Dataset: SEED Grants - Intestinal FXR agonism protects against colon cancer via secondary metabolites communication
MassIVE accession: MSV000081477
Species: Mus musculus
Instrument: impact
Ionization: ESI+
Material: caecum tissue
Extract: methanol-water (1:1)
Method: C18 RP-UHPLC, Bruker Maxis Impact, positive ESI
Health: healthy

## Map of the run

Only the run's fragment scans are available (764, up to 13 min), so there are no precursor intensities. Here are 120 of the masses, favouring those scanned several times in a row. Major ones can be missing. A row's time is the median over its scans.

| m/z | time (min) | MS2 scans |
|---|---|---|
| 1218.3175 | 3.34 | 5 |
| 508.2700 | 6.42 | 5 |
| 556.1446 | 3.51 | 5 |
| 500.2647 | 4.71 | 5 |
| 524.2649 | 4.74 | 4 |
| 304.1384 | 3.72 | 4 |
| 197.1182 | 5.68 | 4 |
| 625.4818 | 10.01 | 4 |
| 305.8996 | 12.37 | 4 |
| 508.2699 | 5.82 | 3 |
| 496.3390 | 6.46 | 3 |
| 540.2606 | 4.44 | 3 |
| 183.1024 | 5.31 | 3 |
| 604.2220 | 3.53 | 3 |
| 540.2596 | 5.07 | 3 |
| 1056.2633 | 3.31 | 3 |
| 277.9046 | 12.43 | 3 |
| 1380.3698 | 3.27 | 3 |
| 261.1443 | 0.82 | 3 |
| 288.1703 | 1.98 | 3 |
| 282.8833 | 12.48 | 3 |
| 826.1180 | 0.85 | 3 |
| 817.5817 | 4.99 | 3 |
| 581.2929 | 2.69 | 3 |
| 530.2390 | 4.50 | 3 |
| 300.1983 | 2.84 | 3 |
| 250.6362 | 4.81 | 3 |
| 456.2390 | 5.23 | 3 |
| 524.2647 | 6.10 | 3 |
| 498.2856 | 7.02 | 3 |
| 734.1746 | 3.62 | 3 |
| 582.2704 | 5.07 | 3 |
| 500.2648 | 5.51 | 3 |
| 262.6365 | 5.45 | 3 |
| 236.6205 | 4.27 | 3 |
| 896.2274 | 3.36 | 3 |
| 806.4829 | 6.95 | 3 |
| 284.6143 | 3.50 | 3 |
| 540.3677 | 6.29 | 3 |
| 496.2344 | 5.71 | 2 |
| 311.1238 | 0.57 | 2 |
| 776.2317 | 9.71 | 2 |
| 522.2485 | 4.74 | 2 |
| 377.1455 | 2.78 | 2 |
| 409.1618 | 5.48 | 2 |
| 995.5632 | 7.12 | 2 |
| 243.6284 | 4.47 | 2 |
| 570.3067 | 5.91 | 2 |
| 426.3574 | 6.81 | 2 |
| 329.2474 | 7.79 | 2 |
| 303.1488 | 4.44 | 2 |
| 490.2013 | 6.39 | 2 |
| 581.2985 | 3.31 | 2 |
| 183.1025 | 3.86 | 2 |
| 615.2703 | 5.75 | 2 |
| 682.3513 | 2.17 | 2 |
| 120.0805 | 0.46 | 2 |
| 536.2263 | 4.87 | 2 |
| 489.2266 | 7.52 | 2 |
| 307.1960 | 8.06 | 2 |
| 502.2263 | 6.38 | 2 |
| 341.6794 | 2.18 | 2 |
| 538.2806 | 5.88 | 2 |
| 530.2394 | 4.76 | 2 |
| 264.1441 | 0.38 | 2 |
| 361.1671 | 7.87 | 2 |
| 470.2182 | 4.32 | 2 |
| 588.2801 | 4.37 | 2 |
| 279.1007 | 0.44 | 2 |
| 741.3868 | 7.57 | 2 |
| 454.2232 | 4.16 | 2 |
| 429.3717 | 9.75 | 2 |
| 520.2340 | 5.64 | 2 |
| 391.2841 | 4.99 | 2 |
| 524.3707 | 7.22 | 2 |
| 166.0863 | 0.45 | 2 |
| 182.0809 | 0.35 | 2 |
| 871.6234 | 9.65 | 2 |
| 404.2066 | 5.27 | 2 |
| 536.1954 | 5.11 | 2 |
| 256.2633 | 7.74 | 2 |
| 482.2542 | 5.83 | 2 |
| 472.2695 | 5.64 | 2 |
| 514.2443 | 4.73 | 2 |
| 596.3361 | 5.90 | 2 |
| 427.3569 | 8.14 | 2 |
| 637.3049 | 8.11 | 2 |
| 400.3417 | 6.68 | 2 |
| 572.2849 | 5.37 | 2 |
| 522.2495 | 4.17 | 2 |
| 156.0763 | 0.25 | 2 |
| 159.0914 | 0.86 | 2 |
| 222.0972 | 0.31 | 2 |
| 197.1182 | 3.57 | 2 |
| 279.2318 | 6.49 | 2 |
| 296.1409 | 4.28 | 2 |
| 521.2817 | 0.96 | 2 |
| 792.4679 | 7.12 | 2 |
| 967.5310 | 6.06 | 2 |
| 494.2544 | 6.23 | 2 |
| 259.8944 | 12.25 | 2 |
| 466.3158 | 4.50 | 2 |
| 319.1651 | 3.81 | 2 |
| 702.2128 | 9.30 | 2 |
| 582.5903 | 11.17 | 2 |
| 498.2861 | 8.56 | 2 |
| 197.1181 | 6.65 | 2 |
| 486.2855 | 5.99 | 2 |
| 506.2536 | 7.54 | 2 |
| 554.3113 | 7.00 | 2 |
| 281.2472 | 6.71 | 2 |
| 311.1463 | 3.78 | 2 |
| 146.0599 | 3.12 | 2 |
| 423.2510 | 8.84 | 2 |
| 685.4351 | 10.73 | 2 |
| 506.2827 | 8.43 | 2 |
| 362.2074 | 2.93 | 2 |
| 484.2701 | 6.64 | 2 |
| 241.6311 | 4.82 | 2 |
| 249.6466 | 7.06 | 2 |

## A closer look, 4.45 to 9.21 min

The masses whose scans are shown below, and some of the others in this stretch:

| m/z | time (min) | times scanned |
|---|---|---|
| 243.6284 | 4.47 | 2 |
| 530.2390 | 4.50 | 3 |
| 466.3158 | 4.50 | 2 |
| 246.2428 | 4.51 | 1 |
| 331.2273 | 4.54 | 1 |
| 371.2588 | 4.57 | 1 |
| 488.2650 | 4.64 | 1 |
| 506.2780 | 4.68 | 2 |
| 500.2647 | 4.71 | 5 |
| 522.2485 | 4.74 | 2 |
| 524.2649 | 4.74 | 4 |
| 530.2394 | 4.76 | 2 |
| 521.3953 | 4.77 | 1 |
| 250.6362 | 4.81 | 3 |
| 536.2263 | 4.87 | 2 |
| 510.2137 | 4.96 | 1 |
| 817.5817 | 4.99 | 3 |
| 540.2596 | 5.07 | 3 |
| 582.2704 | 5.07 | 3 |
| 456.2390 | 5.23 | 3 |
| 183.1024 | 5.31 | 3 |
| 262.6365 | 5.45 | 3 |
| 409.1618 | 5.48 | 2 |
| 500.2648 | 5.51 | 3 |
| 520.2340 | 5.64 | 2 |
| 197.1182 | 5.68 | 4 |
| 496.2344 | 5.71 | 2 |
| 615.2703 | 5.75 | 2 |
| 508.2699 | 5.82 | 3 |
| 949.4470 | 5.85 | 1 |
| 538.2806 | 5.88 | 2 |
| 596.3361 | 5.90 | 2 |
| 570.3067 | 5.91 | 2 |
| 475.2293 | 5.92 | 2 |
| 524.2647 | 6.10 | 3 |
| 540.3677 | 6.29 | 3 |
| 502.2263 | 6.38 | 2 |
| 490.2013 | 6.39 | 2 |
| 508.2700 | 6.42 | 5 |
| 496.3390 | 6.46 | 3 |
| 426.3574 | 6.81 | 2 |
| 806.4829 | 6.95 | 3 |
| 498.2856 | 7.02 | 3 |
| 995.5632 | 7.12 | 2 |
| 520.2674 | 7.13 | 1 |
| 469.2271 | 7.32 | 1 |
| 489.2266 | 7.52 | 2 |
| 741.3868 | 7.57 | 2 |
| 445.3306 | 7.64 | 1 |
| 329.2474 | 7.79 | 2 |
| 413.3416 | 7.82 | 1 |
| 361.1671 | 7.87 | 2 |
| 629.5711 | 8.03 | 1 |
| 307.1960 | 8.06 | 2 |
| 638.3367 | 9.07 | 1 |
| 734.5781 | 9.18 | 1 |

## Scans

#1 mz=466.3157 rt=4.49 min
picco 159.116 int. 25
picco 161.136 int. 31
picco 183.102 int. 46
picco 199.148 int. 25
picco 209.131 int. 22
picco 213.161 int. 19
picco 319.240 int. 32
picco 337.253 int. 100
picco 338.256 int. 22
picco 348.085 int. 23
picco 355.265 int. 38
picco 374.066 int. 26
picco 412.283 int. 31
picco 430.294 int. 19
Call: [M+H]+ of C26H43NO6: glycohyocholic acid, CC(CCC(=O)NCC(=O)O)C1CCC2C3C(O)C(O)C4CC(O)CCC4(C)C3CCC12C, or an isomer much like it.

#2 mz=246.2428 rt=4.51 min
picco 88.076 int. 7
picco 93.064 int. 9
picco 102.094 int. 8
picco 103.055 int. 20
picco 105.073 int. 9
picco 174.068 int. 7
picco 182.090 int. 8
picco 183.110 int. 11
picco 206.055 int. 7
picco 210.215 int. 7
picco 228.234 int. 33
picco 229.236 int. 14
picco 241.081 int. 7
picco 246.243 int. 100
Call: Ion C14H32NO2+, likely [M+H]+ of C14H31NO2; structure open.

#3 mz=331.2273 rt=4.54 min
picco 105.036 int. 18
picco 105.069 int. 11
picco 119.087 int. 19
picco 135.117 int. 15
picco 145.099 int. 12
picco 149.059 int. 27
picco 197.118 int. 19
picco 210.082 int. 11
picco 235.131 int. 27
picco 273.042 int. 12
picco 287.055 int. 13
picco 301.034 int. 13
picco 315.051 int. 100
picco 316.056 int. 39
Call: Tentative composition C21H31O3+. This scan alone may not settle the call. Much of the strong signal is not assigned to this ion.

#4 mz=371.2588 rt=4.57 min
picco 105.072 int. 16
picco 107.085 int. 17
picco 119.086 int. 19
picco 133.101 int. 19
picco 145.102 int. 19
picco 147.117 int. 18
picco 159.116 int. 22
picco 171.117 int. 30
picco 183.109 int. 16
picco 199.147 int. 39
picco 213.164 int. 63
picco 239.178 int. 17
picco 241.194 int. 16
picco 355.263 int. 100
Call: Ion C24H35O3+, likely [M+H-2H2O]+ of C24H38O5; structure open. Confidence 0.89.
Fragment ions: 107.085 C8H11+; 119.086 C9H11+; 133.101 C10H13+; 147.117 C11H15+; 159.116 C12H15+; 171.117 C13H15+; 199.147 C15H19+ loss of C9H16O3; 213.164 C16H21+ loss of C8H14O3; 239.178 C18H23+ loss of C6H12O3

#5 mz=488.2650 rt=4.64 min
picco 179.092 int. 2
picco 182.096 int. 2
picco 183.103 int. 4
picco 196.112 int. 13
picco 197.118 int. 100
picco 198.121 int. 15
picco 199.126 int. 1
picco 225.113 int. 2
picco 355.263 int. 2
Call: Tentative composition C27H38NO7+. This scan alone may not settle the call.

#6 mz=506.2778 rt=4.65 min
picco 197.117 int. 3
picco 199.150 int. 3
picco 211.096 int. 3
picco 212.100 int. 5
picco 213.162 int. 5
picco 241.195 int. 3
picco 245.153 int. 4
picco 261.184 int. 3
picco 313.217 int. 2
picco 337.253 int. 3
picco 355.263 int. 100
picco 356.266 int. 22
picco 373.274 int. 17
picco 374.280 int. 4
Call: The ion is C24H44NO8S+. This scan alone may not settle the call.

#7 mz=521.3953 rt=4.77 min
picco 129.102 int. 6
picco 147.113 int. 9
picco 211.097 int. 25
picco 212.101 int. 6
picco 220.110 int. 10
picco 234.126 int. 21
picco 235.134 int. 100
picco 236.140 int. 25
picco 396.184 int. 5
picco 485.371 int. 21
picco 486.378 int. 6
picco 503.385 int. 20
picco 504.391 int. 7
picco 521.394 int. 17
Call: Tentative composition C30H53N2O5+. This scan alone may not settle the call.

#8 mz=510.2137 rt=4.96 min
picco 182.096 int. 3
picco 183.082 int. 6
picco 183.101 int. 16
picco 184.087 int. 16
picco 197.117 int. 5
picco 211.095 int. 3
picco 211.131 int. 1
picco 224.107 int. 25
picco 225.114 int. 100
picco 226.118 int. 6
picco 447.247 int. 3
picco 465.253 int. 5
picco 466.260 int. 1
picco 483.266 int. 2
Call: No annotation.

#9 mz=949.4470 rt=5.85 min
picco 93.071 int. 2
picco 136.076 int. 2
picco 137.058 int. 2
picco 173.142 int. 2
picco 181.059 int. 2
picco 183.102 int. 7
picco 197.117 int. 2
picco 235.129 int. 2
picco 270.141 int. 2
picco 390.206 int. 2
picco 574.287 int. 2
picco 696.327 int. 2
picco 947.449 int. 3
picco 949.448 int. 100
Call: Small ions: 136.076 C8H10NO+. Commonly read as 136.076 (tyrosine immonium), though other structures fit.

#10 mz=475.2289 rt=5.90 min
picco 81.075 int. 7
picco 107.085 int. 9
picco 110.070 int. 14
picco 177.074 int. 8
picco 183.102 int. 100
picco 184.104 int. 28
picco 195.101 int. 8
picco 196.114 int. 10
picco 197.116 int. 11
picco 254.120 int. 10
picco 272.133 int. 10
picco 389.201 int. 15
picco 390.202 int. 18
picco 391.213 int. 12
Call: Small ions: 107.085 C8H11+.

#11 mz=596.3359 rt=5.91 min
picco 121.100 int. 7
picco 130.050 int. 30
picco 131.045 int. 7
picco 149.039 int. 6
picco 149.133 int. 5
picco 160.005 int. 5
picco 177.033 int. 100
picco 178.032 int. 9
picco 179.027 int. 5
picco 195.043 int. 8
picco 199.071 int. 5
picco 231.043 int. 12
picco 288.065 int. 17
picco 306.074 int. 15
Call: Tentative composition C30H50N3O7S+. Confidence 0.88.
Fragment ions: 121.100 C9H13+; 130.050 C5H8NO3+; 131.045 C4H7N2O3+; 149.133 C11H17+; 160.005 C5H6NO3S+; 178.032 C9H8NOS+; 179.027 C8H7N2OS+; 199.071 C8H11N2O4+; 231.043 C8H11N2O4S+; 306.074 C10H16N3O6S+

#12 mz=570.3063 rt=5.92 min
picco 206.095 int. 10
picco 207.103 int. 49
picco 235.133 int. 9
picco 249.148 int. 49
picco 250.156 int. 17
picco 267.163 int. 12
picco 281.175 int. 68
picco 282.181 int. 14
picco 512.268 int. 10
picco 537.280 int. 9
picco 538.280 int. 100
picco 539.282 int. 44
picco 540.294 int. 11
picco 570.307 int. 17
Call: Neutral losses: CH2O to 540.294, CH4O to 538.280.

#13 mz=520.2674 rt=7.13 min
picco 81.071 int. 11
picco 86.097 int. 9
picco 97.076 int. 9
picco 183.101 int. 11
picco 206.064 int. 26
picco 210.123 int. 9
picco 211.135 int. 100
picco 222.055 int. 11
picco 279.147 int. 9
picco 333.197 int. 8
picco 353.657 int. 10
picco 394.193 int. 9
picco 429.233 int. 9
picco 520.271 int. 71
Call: Small ions: 97.076 C5H9N2+.

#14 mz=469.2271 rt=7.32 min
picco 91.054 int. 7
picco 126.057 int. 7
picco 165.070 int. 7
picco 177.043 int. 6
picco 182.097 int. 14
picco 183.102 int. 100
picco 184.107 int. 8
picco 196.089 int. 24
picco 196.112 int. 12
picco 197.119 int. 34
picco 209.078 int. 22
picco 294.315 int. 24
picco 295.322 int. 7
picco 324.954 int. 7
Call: Small ions: 91.054 C7H7+.

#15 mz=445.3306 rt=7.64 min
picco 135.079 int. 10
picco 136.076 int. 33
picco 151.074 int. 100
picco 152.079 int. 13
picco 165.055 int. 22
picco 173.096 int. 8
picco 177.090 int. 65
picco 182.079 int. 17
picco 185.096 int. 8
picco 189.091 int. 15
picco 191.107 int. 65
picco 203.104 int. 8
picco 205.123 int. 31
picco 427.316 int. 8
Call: The ion is C28H45O4+. Confidence 1.00. Class: Prenol lipids.
Fragment ions: 165.055 C9H9O3+; 173.096 C12H13O+; 177.090 C11H13O2+; 185.096 C13H13O+; 189.091 C12H13O2+; 191.107 C12H15O2+; 205.123 C13H17O2+

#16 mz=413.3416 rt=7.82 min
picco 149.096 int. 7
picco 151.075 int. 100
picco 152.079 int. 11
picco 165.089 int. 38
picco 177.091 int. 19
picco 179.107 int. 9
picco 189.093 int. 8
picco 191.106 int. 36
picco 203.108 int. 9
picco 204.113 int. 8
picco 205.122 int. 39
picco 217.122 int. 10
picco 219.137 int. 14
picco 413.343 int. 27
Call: [M+H]+ of C28H44O2; a weak lead is CC(C)=CCCC(C)CCCC(C)=CCCC1(C)CCc2cc(O)c(C)c(C)c2O1 or something close to it. Confidence 0.52. Class: Prenol lipids.
Chance of each structure for C28H44O2 [M+H]+: CC(C)=CCCC(C)CCCC(C)=CCCC1(C)CCc2cc(O)c(C)c(C)c2O1: 0.37; CC(=CCCC1(C)CCc2c(C)c(O)cc(C)c2O1)CCC=C(C)CCCC(C)C: 0.20; C=CC(C(C)CCC=C(C)CCCC(C)C)C1(C)CCc2c(C)c(O)cc(C)c2O1: 0.03; none of these: 0.40
Fragment ions: 149.096 C10H13O+; 151.075 C9H11O2+; 177.091 C11H13O2+; 179.107 C11H15O2+; 191.106 C12H15O2+; 205.122 C13H17O2+; 217.122 C14H17O2+ loss of C14H28; 219.137 C14H19O2+ loss of C14H26; 413.343 precursor

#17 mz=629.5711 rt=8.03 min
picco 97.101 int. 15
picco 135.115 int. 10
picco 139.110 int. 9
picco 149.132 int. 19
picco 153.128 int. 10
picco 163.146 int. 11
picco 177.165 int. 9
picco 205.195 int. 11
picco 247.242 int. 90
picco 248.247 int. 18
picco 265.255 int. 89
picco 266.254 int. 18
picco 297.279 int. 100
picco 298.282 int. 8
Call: The ion is C38H77O6+. This scan alone may not settle the call. Confidence 0.97.
Fragment ions: 97.101 C7H13+; 149.132 C11H17+; 205.195 C15H25+; 247.242 C18H31+; 297.279 C19H37O2+

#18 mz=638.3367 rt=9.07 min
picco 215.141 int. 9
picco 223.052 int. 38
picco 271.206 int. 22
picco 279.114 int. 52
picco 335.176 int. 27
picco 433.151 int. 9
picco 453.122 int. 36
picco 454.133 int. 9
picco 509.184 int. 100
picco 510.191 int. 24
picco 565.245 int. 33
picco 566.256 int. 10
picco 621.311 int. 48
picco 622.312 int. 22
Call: The ion is C33H54NO7P2+. Confidence 0.90.
Fragment ions: 223.052 C11H12O3P+; 279.114 C15H20O3P+; 335.176 C19H28O3P+; 453.122 C21H27O7P2+ loss of C12H27N; 509.184 C25H35O7P2+ loss of C8H19N; 621.311 C33H51O7P2+ loss of NH3

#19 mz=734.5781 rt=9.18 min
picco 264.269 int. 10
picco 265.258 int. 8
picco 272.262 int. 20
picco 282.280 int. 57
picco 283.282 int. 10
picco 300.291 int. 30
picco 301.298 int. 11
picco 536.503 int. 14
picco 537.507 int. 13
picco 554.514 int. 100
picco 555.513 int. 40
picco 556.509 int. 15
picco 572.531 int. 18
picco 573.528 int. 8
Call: Ion C40H80NO10+, likely [M+H]+ of C40H79NO10; structure open. This scan alone may not settle the call. Confidence 0.83.
Fragment ions: 264.269 C18H34N+; 282.280 C18H36NO+; 536.503 C34H66NO3+ loss of C6H14O7; 554.514 C34H68NO4+ loss of C6H12O6; 555.513 C38H67O2+; 556.509 C37H66NO2+

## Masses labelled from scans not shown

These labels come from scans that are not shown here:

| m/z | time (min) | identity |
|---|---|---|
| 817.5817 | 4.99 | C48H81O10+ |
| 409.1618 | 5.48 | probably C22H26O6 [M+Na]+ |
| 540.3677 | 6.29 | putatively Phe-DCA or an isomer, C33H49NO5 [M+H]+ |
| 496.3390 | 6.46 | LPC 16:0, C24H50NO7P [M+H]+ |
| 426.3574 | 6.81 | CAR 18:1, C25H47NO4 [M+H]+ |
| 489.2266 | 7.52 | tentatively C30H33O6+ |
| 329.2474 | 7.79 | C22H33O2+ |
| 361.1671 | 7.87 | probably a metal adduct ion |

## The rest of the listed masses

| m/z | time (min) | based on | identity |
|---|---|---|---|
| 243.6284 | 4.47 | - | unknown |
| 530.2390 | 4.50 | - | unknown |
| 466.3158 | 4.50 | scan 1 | likely glycohyocholic acid or an isomer, C26H43NO6 [M+H]+ |
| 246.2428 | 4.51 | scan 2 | probably C14H31NO2 [M+H]+ |
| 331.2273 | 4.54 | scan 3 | tentatively C21H31O3+ (the spectrum may be mixed) |
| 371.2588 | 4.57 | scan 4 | probably C24H38O5 [M+H-2H2O]+ |
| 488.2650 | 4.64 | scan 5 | tentatively C27H38NO7+ |
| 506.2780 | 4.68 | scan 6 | probably C24H44NO8S+ |
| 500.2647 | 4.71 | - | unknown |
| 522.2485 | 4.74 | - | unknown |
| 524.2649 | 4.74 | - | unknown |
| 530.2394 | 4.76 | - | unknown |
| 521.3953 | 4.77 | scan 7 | tentatively C30H53N2O5+ |
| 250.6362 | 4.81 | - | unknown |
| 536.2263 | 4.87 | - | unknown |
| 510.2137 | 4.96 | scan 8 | unknown |
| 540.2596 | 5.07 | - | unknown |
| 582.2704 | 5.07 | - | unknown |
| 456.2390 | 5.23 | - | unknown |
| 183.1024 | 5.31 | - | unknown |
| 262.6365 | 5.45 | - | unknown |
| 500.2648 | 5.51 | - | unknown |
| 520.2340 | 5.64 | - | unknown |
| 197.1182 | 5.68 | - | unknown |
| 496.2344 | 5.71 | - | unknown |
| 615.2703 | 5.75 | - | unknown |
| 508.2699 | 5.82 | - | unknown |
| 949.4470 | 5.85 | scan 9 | unknown |
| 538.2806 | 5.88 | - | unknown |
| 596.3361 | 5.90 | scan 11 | tentatively C30H50N3O7S+ |
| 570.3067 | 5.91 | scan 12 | unknown |
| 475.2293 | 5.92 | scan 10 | unknown |
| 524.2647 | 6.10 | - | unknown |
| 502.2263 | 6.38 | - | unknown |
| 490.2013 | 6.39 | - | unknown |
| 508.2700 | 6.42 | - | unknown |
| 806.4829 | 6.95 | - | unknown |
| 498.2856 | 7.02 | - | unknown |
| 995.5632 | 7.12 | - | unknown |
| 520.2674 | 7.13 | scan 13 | unknown |
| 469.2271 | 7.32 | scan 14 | unknown |
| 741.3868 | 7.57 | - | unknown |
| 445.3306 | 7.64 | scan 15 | C28H45O4+ |
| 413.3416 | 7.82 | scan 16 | tentatively CC(C)=CCCC(C)CCCC(C)=CCCC1(C)CCc2cc(O)c(C)c(C)c2O1 or an isomer, C28H44O2 [M+H]+ |
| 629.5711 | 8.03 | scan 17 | probably C38H77O6+ |
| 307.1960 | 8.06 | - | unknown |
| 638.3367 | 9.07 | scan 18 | C33H54NO7P2+ |
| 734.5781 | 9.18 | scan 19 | probably C40H79NO10 [M+H]+ |